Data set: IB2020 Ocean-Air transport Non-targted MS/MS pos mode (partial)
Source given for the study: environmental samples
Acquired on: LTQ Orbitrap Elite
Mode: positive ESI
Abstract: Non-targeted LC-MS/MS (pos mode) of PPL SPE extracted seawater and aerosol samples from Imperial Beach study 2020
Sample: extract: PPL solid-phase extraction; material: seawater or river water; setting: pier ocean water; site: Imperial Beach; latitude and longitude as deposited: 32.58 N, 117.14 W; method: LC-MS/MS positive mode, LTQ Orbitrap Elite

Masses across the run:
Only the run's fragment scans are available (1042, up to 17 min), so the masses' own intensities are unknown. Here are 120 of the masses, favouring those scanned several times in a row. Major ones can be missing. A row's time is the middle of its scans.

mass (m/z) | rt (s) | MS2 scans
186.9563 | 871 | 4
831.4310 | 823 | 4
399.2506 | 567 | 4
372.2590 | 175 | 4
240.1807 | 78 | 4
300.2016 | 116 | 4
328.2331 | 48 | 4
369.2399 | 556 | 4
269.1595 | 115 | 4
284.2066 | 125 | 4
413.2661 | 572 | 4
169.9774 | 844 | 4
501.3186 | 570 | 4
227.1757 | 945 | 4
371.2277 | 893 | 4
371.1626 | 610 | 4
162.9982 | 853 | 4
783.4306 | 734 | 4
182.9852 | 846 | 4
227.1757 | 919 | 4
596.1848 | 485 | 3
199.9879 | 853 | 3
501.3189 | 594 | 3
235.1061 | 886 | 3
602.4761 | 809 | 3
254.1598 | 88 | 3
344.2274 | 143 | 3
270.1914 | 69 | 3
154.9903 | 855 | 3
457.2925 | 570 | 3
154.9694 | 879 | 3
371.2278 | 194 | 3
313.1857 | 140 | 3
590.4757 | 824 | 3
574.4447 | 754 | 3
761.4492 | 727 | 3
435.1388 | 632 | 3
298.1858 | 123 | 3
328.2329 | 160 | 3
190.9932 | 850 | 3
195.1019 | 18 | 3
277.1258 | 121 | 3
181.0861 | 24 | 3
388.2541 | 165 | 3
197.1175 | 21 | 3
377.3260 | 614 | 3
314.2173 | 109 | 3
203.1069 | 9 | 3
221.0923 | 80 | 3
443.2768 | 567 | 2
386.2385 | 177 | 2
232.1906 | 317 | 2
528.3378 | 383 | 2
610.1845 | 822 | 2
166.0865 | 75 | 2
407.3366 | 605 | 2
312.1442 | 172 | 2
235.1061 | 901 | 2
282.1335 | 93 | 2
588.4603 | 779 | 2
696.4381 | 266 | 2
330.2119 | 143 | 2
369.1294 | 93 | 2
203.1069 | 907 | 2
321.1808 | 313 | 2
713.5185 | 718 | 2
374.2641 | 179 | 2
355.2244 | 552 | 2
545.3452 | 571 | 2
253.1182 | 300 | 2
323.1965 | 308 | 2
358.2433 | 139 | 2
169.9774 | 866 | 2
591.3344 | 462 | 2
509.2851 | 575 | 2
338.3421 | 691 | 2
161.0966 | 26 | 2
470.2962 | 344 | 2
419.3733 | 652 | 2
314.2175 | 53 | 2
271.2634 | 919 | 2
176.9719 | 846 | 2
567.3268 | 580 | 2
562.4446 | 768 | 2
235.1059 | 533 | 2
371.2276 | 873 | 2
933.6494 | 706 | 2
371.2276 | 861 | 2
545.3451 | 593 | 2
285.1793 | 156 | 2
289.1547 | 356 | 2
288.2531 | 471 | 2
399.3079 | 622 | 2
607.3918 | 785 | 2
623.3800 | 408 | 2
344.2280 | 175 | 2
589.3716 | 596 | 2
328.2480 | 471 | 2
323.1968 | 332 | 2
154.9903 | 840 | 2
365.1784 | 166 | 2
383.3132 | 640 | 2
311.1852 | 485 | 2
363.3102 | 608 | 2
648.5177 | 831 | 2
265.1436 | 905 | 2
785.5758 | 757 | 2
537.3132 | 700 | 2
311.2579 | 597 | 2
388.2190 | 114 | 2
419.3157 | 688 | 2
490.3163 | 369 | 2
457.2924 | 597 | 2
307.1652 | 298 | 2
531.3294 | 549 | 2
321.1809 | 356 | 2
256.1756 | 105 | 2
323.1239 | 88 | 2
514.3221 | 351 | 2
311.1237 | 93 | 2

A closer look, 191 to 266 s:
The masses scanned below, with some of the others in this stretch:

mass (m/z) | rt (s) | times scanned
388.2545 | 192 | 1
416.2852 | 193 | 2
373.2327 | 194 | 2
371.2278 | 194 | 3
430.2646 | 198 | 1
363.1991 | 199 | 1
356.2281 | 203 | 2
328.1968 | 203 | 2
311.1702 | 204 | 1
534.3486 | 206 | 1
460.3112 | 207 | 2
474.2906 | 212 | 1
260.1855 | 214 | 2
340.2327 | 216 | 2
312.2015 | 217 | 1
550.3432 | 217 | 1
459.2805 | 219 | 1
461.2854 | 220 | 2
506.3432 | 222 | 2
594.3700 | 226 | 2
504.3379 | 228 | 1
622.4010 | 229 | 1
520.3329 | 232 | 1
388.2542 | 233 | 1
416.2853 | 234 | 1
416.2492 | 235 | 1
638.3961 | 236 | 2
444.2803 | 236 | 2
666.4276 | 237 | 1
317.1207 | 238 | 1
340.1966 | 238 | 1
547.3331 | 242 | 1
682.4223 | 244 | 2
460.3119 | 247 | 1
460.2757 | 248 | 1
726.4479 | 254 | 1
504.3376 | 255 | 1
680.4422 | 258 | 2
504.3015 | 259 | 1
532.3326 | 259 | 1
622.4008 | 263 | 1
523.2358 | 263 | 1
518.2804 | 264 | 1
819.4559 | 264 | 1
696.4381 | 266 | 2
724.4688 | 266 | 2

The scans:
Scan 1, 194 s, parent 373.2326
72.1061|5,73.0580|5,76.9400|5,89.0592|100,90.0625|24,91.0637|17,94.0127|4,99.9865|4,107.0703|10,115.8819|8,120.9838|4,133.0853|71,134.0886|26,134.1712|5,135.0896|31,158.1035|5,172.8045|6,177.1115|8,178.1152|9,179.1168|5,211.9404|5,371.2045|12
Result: By mass alone: 133.0853 C6H13O3+, 107.0703 C4H11O3+, 89.0592 C4H9O2+. Formula: undetermined. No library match.

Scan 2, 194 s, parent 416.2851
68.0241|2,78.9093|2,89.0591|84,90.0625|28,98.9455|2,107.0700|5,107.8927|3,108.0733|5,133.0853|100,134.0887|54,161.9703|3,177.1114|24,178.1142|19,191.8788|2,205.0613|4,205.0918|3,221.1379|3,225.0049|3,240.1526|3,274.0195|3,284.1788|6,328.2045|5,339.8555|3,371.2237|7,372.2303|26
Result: C18H42NO9+; most likely C18H38O9 as [M+NH4]+. No structure assigned.
Ranked candidates for C18H38O9 [M+NH4]+:
- 3,6,9,12,15,18,21,24-octaoxahexacosan-1-ol, CCOCCOCCOCCOCCOCCOCCOCCOCCO 0.48
- OCCOCCOCCOCCCCOCCOCCOCCOCCO 0.06
- not listed 0.46
Assigned peaks:
- 89.0591 C4H9O2+
- 107.0700 C4H11O3+
- 133.0853 C6H13O3+
- 177.1114 C8H17O4+

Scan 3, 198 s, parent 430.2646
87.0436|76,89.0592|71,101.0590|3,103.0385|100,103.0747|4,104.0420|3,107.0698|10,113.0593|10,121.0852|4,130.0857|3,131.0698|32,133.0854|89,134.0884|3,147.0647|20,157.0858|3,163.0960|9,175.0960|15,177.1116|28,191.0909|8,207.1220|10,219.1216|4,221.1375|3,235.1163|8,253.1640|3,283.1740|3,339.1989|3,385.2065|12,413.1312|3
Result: Tentatively CCOC(=O)COCCOCCOCCOCCOCCOCCOCCO (C18H36O10, [M+NH4]+).
Ranked candidates for C18H36O10 [M+NH4]+:
- CCOC(=O)COCCOCCOCCOCCOCCOCCOCCO 0.68
- COC(=O)CCOCCOCCOCCOCCOCCOCCOCCO 0.05
- not listed 0.27
Assigned peaks:
- 87.0436 C4H7O2+
- 89.0592 C4H9O2+
- 103.0385 C4H7O3+
- 103.0747 C5H11O2+
- 107.0698 C4H11O3+
- 113.0593 C6H9O2+
- 131.0698 C6H11O3+
- 133.0854 C6H13O3+
- 147.0647 C6H11O4+
- 163.0960 C7H15O4+
- 175.0960 C8H15O4+
- 177.1116 C8H17O4+
- 191.0909 C8H15O5+
- 207.1220 C9H19O5+
- 219.1216 C10H19O5+
- 235.1163 C10H19O6+
- 385.2065 C16H33O10+

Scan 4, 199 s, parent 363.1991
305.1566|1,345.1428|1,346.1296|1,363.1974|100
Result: The ion is C15H32NaO8+. Another ion of the same compound would help confirm this.

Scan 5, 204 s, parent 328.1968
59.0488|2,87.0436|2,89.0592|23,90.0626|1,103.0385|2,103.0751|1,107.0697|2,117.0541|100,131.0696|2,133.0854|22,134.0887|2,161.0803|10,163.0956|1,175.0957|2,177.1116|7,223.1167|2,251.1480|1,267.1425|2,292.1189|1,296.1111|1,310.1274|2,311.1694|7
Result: Likely COC(=O)COCCOCCOCCOCCOCCO (C13H26O8, [M+NH4]+).
Ranked candidates for C13H26O8 [M+NH4]+:
- COC(=O)COCCOCCOCCOCCOCCO 0.73
- not listed 0.27
Assigned peaks:
- 89.0592 C4H9O2+ (*CCOCCO)
- 117.0541 C5H9O3+
- 133.0854 C6H13O3+ (*CCOCCOCCO)
- 161.0803 C7H13O4+
- 177.1116 C8H17O4+ (*CCOCCOCCOCCO)
- 311.1694 C13H27O8+

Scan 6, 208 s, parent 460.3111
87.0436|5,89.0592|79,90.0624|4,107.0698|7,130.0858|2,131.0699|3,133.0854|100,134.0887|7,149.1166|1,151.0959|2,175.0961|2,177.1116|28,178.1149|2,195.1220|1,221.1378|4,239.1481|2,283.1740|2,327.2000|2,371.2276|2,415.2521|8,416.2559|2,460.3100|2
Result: Tentatively PEG-10EO, CCOCCOCCOCCOCCOCCOCCOCCOCCOCCO (C20H42O10, [M+NH4]+).
Ranked candidates for C20H42O10 [M+NH4]+:
- PEG-10EO, CCOCCOCCOCCOCCOCCOCCOCCOCCOCCO 0.55
- not listed 0.45
Assigned peaks:
- 87.0436 C4H7O2+
- 89.0592 C4H9O2+
- 107.0698 C4H11O3+
- 133.0854 C6H13O3+
- 177.1116 C8H17O4+
- 415.2521 C18H39O10+
- 460.3100 precursor

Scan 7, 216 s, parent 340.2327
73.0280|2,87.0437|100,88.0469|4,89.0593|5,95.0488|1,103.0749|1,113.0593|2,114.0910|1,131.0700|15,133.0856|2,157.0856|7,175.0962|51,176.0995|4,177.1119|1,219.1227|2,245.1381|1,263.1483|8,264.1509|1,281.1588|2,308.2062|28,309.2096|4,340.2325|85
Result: Ion formula probably C15H34NO7+. A better scan would help confirm this.
Assigned peaks:
- 87.0437 C4H7O2+
- 89.0593 C4H9O2+
- 131.0700 C6H11O3+
- 157.0856 C8H13O3+
- 175.0962 C8H15O4+
- 263.1483 C12H23O6+
- 308.2062 C14H30NO6+
- 340.2325 precursor

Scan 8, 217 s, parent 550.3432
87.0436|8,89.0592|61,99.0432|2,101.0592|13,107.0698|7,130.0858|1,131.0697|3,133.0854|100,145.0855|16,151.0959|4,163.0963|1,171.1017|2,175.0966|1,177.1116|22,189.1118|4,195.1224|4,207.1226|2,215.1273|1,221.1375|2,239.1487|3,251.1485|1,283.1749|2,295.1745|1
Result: Tentatively OCCOCCOCCOCC(COCCOCCO)(COCCOCCO)COCCOCCO or a related isomer (C23H48O13, [M+NH4]+).
Assigned peaks:
- 87.0436 C4H7O2+
- 89.0592 C4H9O2+
- 101.0592 C5H9O2+
- 107.0698 C4H11O3+
- 133.0854 C6H13O3+
- 145.0855 C7H13O3+
- 177.1116 C8H17O4+
- 189.1118 C9H17O4+

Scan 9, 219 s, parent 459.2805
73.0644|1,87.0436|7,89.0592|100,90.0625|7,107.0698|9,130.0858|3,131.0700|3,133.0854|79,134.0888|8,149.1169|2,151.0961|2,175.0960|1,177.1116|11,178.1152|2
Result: Tentatively decaethylene glycol, OCCOCCOCCOCCOCCOCCOCCOCCOCCOCCO (C20H42O11, [M+H]+). Class: Organooxygen compounds.
Ranked candidates for C20H42O11 [M+H]+:
- decaethylene glycol, OCCOCCOCCOCCOCCOCCOCCOCCOCCOCCO 0.70
- not listed 0.30
Assigned peaks:
- 87.0436 C4H7O2+
- 89.0592 C4H9O2+
- 107.0698 C4H11O3+
- 133.0854 C6H13O3+
- 177.1116 C8H17O4+

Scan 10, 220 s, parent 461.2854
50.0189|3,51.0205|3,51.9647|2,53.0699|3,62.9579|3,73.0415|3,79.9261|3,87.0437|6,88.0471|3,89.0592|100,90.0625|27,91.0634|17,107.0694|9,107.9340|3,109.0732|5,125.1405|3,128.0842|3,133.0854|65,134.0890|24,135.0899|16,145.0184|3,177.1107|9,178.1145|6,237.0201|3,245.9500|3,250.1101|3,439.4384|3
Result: By mass alone: 133.0854 C6H13O3+, 107.0694 C4H11O3+, 89.0592 C4H9O2+, 87.0437 C4H7O2+. Formula: undetermined. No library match.

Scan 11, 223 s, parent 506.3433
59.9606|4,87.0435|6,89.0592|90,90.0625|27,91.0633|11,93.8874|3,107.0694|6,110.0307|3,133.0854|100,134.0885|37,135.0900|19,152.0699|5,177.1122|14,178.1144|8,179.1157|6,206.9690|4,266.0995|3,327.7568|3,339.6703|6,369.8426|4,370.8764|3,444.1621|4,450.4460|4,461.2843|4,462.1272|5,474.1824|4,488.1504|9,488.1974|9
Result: Ion formula probably C22H50NO11+. The selected precursor is its M+2 isotope peak.

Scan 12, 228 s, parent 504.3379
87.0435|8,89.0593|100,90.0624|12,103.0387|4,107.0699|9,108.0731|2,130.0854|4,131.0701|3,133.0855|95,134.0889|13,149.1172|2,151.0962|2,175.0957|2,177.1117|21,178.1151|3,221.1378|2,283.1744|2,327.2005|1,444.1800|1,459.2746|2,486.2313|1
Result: Tentatively CCOCCOCCOCCOCCOCCOCCOCCOCCOCCOCCO (C22H46O11, [M+NH4]+).
Ranked candidates for C22H46O11 [M+NH4]+:
- CCOCCOCCOCCOCCOCCOCCOCCOCCOCCOCCO 0.63
- OCCOCCOCCOCCOCCCCOCCOCCOCCOCCOCCO 0.03
- not listed 0.34
Assigned peaks:
- 87.0435 C4H7O2+
- 89.0593 C4H9O2+
- 103.0387 C4H7O3+
- 107.0699 C4H11O3+
- 133.0855 C6H13O3+
- 177.1117 C8H17O4+

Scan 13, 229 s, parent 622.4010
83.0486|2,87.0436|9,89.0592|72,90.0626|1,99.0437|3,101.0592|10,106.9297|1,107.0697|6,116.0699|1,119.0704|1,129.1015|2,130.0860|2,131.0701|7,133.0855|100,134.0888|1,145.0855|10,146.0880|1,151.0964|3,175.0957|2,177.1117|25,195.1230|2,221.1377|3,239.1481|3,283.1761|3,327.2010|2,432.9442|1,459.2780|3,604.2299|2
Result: C27H60NO14+; most likely C27H56O14 as [M+NH4]+. No structure assigned. Class: Organooxygen compounds.
Ranked candidates for C27H56O14 [M+NH4]+:
- COCCOCCOCCOCCOCCOCCOCCOCCOCCOCCOCCOCCOCCO 0.24
- OCCOCCOCCOCCOCCOCCOCCCOCCOCCOCCOCCOCCOCCO (in silico) 0.04
- CC(COCCOCCOCCOCCOCCOCCO)OCCOCCOCCOCCOCCOCCO (in silico) 0.03
- CC(O)COCCOCCOCCOCCOCCOCCOCCOCCOCCOCCOCCOCCO (in silico) 0.03
- not listed 0.66
Assigned peaks:
- 87.0436 C4H7O2+
- 89.0592 C4H9O2+
- 101.0592 C5H9O2+
- 107.0697 C4H11O3+
- 131.0701 C6H11O3+
- 133.0855 C6H13O3+
- 145.0855 C7H13O3+
- 177.1117 C8H17O4+

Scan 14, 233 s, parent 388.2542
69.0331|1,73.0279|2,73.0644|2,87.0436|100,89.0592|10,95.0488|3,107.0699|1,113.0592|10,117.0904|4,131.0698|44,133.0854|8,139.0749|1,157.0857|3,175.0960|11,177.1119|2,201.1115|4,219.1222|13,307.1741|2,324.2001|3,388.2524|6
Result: Tentatively Octaethylene glycol, OCCOCCOCCOCCOCCOCCOCCOCCO or a related isomer (C16H34O9, [M+NH4]+).
Ranked candidates for C16H34O9 [M+NH4]+:
- Octaethylene glycol, OCCOCCOCCOCCOCCOCCOCCOCCO 0.33
- not listed 0.67
Assigned peaks:
- 87.0436 C4H7O2+
- 89.0592 C4H9O2+
- 113.0592 C6H9O2+
- 131.0698 C6H11O3+
- 133.0854 C6H13O3+
- 175.0960 C8H15O4+
- 201.1115 C10H17O4+
- 388.2524 precursor

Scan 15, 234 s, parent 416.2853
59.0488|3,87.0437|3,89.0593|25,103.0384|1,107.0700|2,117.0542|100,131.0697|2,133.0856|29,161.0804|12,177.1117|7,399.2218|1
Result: C18H42NO9+; most likely C18H38O9 as [M+NH4]+. No structure assigned.
Assigned peaks:
- 89.0593 C4H9O2+
- 117.0542 C5H9O3+
- 133.0856 C6H13O3+
- 161.0804 C7H13O4+
- 177.1117 C8H17O4+

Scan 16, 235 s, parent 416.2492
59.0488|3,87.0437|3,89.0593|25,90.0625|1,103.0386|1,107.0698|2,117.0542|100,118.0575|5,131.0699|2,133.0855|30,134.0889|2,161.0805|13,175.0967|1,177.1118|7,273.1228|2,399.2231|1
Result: Likely COC(=O)COCCOCCOCCOCCOCCOCCOCCO (C17H34O10, [M+NH4]+).
Ranked candidates for C17H34O10 [M+NH4]+:
- COC(=O)COCCOCCOCCOCCOCCOCCOCCO 0.70
- O=C(O)CCOCCOCCOCCOCCOCCOCCOCCO 0.04
- not listed 0.26
Assigned peaks:
- 89.0593 C4H9O2+ (*CCOCCO)
- 117.0542 C5H9O3+
- 133.0855 C6H13O3+ (*CCOCCOCCO)
- 161.0805 C7H13O4+
- 177.1118 C8H17O4+ (*CCOCCOCCOCCO)

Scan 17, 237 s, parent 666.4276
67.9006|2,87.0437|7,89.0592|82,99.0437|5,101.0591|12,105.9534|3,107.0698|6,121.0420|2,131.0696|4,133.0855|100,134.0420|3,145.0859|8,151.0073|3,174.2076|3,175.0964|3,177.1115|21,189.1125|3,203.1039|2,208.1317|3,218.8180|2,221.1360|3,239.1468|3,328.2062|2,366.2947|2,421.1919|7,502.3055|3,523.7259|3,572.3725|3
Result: C29H64NO15+; most likely C29H60O15 as [M+NH4]+. No structure assigned.
Ranked candidates for C29H60O15 [M+NH4]+:
- COCCOCCOCCOCCOCCOCCOCCOCCOCCOCCOCCOCCOCCOCCO 0.16
- OCCOCCOCCOCCOCCOCCOCCCOCCOCCOCCOCCOCCOCCOCCO (in silico) 0.06
- not listed 0.78
Assigned peaks:
- 87.0437 C4H7O2+
- 89.0592 C4H9O2+
- 99.0437 C5H7O2+
- 101.0591 C5H9O2+
- 107.0698 C4H11O3+
- 131.0696 C6H11O3+
- 133.0855 C6H13O3+
- 145.0859 C7H13O3+
- 177.1115 C8H17O4+

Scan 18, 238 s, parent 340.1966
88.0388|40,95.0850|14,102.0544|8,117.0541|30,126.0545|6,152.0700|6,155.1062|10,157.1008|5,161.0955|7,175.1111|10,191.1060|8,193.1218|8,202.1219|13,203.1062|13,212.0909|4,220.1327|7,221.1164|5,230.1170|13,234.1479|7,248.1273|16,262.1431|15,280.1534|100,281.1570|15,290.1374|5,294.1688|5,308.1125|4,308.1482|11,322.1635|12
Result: Ion formula probably C14H30NO8+. A better scan would help confirm this.

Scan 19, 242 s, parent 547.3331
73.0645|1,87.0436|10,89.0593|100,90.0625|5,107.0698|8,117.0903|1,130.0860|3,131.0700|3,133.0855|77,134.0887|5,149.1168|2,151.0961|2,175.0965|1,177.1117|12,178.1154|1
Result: Likely dodecaethylene glycol, OCCOCCOCCOCCOCCOCCOCCOCCOCCOCCOCCOCCO (C24H50O13, [M+H]+).
Ranked candidates for C24H50O13 [M+H]+:
- dodecaethylene glycol, OCCOCCOCCOCCOCCOCCOCCOCCOCCOCCOCCOCCO 0.84
- not listed 0.16
Assigned peaks:
- 87.0436 C4H7O2+
- 89.0593 C4H9O2+ (*CCOCCO)
- 107.0698 C4H11O3+ (*OCCOCCO)
- 133.0855 C6H13O3+ (*CCOCCOCCO)
- 177.1117 C8H17O4+ (*CCOCCOCCOCCO)

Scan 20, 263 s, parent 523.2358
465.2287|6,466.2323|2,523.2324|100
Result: Ion formula probably C21H40NaO13+.
Ranked candidates for C21H40O13 [M+Na]+:
- COC(=O)COCCOCCOCCOCCOCCOCCOCCOCCOCC(=O)O 0.46
- not listed 0.54
Assigned peaks:
- 465.2287 C19H38NaO11+
- 523.2324 precursor

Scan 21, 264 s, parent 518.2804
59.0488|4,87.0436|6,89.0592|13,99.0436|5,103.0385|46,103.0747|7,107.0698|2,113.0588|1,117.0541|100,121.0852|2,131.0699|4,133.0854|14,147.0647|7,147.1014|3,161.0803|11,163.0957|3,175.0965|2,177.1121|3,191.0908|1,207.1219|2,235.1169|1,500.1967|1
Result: Tentatively COC(=O)COCCOCCOCCOCCOCCOCCOCCOCCOCC(=O)O (C21H40O13, [M+NH4]+).
Ranked candidates for C21H40O13 [M+NH4]+:
- COC(=O)COCCOCCOCCOCCOCCOCCOCCOCCOCC(=O)O 0.67
- not listed 0.33
Assigned peaks:
- 59.0488 C3H7O+
- 87.0436 C4H7O2+
- 89.0592 C4H9O2+
- 99.0436 C5H7O2+
- 103.0385 C4H7O3+
- 103.0747 C5H11O2+
- 117.0541 C5H9O3+
- 133.0854 C6H13O3+
- 147.0647 C6H11O4+
- 161.0803 C7H13O4+

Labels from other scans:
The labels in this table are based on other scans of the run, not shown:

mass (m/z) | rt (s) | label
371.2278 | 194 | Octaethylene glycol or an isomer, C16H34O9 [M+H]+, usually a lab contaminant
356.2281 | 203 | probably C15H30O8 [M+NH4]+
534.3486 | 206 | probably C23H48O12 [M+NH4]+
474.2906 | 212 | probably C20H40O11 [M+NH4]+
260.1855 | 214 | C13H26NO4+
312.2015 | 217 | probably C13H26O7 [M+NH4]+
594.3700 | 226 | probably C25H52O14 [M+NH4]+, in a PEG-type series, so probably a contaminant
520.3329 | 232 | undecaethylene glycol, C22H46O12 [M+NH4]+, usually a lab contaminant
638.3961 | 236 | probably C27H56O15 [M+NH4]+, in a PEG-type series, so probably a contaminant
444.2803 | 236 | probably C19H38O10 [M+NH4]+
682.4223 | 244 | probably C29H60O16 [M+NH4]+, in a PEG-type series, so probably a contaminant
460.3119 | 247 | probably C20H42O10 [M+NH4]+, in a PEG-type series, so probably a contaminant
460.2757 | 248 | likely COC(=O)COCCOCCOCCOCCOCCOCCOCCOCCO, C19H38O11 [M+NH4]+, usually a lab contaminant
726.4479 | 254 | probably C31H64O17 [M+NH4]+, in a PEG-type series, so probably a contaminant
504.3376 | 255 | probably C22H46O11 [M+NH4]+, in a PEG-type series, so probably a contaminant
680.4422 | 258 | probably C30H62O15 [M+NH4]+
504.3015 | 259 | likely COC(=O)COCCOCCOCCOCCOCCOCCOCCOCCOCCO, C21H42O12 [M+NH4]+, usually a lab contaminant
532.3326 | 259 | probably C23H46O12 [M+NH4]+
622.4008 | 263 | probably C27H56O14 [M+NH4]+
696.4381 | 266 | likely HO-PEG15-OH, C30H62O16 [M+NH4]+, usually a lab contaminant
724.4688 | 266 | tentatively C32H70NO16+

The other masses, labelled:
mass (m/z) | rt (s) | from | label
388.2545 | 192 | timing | probably [M+NH4]+ of the molecule that gives 371.2278 (Octaethylene glycol or an isomer), usually a lab contaminant
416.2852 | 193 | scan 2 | probably C18H38O9 [M+NH4]+, in a PEG-type series, so probably a contaminant
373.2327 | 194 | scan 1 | unlabelled
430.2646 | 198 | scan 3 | tentatively CCOC(=O)COCCOCCOCCOCCOCCOCCOCCO, C18H36O10 [M+NH4]+, usually a lab contaminant
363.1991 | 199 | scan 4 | probably C15H32NaO8+
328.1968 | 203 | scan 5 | likely COC(=O)COCCOCCOCCOCCOCCO, C13H26O8 [M+NH4]+, usually a lab contaminant
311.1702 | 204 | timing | probably [M+H]+ of the molecule that gives 328.1968 (likely COC(=O)COCCOCCOCCOCCOCCO), usually a lab contaminant
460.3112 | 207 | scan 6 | tentatively PEG-10EO, C20H42O10 [M+NH4]+, usually a lab contaminant
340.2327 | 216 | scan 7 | tentatively C15H34NO7+
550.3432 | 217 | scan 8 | tentatively OCCOCCOCCOCC(COCCOCCO)(COCCOCCO)COCCOCCO or an isomer, C23H48O13 [M+NH4]+, usually a lab contaminant
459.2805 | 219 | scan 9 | tentatively decaethylene glycol, C20H42O11 [M+H]+, usually a lab contaminant
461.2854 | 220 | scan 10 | unlabelled
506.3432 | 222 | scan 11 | perhaps an isotope peak of C22H50NO11+
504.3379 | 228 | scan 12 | tentatively CCOCCOCCOCCOCCOCCOCCOCCOCCOCCOCCO, C22H46O11 [M+NH4]+, usually a lab contaminant
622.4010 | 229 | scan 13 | probably C27H56O14 [M+NH4]+
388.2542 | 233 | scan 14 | tentatively Octaethylene glycol or an isomer, C16H34O9 [M+NH4]+, usually a lab contaminant
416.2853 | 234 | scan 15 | probably C18H38O9 [M+NH4]+, in a PEG-type series, so probably a contaminant
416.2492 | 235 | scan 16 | likely COC(=O)COCCOCCOCCOCCOCCOCCOCCO, C17H34O10 [M+NH4]+, usually a lab contaminant
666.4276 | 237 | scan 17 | probably C29H60O15 [M+NH4]+
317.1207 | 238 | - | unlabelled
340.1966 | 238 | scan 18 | tentatively C14H30NO8+
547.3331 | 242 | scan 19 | likely dodecaethylene glycol, C24H50O13 [M+H]+, usually a lab contaminant
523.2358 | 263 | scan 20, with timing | probably [M+Na]+ of the molecule that gives 518.2804 (tentatively COC(=O)COCCOCCOCCOCCOCCOCCOCCOCCOCC(=O)O), usually a lab contaminant
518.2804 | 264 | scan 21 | tentatively COC(=O)COCCOCCOCCOCCOCCOCCOCCOCCOCC(=O)O, C21H40O13 [M+NH4]+, usually a lab contaminant
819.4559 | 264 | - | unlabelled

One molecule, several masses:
- At 194 s, 2 masses probably come from one molecule, Octaethylene glycol or an isomer (C16H34O9), usually a lab contaminant: 371.2278 [M+H]+ and 388.2545 [M+NH4]+.
- At 203 s, 2 masses probably come from one molecule, likely COC(=O)COCCOCCOCCOCCOCCO (C13H26O8), usually a lab contaminant: 328.1968 [M+NH4]+ and 311.1702 [M+H]+.
- At 264 s, 2 masses probably come from one molecule, tentatively COC(=O)COCCOCCOCCOCCOCCOCCOCCOCCOCC(=O)O (C21H40O13), usually a lab contaminant: 518.2804 [M+NH4]+ and 523.2358 [M+Na]+.